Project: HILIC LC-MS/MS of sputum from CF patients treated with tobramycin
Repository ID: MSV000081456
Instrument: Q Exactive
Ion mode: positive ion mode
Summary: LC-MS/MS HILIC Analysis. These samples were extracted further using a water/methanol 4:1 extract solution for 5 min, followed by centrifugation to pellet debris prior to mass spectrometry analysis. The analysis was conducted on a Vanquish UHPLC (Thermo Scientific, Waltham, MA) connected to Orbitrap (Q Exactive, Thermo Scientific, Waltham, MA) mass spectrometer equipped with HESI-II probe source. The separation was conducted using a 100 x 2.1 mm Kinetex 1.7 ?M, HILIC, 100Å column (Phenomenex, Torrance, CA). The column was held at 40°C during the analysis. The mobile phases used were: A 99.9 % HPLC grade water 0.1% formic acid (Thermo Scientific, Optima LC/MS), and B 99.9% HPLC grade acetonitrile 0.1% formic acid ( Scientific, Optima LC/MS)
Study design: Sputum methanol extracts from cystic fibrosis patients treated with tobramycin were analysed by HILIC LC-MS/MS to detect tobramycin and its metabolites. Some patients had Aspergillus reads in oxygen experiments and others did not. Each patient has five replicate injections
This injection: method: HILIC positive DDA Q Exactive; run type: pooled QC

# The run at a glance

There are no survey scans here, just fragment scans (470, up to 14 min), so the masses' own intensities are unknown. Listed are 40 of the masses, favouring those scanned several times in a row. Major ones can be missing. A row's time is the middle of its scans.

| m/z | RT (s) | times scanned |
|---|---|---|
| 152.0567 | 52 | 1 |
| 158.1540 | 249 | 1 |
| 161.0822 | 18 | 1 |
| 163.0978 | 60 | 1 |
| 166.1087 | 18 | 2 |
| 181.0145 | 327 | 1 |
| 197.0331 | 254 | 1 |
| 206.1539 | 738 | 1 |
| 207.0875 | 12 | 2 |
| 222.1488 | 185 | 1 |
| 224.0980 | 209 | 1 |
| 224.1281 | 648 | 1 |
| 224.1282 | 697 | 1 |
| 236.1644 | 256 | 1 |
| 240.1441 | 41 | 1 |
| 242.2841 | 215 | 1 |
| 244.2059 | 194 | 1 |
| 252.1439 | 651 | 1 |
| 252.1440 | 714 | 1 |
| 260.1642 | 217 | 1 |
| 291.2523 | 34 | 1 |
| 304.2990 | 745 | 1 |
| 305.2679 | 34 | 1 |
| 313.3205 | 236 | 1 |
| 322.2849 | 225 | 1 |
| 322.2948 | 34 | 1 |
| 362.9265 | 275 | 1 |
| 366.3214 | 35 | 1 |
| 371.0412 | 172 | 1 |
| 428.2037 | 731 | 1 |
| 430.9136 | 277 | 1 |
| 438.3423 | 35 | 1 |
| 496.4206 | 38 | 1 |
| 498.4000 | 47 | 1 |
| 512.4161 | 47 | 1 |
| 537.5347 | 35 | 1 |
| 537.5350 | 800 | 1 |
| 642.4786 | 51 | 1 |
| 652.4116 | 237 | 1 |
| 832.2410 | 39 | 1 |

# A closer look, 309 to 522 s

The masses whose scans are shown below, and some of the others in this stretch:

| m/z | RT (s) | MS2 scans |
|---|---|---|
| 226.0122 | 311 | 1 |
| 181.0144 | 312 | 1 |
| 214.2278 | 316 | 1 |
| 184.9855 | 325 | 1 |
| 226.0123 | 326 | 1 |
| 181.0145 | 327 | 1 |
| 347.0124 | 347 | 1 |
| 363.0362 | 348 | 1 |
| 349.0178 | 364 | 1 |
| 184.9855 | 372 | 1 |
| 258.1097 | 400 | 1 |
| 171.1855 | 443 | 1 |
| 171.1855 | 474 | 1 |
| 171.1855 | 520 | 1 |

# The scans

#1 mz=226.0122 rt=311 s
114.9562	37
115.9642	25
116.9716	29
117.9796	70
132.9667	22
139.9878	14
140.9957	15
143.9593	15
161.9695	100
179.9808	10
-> Reads as inorganic or metal-containing ion. Confidence 0.80.

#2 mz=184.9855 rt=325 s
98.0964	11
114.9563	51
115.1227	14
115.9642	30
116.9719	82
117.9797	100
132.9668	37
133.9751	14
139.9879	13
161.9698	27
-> Reads as inorganic or metal-containing ion. Confidence 0.80.

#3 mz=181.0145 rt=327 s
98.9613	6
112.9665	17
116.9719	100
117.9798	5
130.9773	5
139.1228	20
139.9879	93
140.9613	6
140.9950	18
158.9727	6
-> Reads as inorganic or metal-containing ion. Confidence 0.80.

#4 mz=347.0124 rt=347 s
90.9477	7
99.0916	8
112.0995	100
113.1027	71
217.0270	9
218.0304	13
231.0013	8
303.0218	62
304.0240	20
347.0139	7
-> Precursor loses CO2 to 303.0218. Fragments with one fitting formula: 99.0916 C5H11N2+.

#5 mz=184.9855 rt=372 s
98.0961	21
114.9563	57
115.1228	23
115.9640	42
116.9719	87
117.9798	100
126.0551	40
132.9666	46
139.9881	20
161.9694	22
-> Reads as inorganic or metal-containing ion. Confidence 0.80.

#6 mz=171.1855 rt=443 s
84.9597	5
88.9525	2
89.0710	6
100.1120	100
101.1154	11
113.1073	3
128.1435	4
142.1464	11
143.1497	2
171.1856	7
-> C10H23N2+; most likely C10H22N2 as [M+H]+. No structure assigned. Confidence 0.88.
Fragment ions: 171.1856 = C10H23N2+ (precursor) | 100.1120 = C6H14N+ (loss of C4H9N)

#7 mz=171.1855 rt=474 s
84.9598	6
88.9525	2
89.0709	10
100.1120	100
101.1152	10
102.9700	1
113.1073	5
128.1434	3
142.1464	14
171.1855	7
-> C10H23N2+; most likely C10H22N2 as [M+H]+. No structure assigned. Confidence 0.87.
Fragment ions: 171.1855 = C10H23N2+ (precursor) | 113.1073 = C6H13N2+ (loss of C4H10) | 100.1120 = C6H14N+ (loss of C4H9N)

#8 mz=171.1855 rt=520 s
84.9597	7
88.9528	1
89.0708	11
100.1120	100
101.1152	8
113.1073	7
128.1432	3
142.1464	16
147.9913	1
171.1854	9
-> C10H23N2+; most likely C10H22N2 as [M+H]+. No structure assigned. Confidence 0.86.
Structure candidates for C10H22N2 [M+H]+, most likely first: N,N,N',N'-tetraethylethene-1,2-diamine, CCN(C=CN(CC)CC)CC (12%) | other (88%)
Fragment ions: 171.1854 = C10H23N2+ (precursor) | 113.1073 = C6H13N2+ (loss of C4H10) | 100.1120 = C6H14N+ (loss of C4H9N)

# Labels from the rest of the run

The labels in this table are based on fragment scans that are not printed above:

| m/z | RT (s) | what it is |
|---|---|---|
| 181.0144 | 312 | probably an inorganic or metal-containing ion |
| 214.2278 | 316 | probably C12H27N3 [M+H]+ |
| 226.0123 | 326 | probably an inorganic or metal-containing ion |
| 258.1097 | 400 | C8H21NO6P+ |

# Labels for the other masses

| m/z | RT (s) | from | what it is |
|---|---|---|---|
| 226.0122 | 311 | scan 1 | probably an inorganic or metal-containing ion |
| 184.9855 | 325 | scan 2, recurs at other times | probably an inorganic or metal-containing ion (perhaps background, or a peak's tail) |
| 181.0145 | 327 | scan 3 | probably an inorganic or metal-containing ion |
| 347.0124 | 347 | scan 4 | unknown |
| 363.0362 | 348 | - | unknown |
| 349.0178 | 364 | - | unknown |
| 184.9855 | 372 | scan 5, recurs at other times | probably an inorganic or metal-containing ion (perhaps background, or a peak's tail) |
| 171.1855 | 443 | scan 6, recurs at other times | probably C10H22N2 [M+H]+ (perhaps background, or a peak's tail) |
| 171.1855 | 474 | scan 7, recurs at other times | probably C10H22N2 [M+H]+ (perhaps background, or a peak's tail) |
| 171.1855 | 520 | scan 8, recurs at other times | probably C10H22N2 [M+H]+ (perhaps background, or a peak's tail) |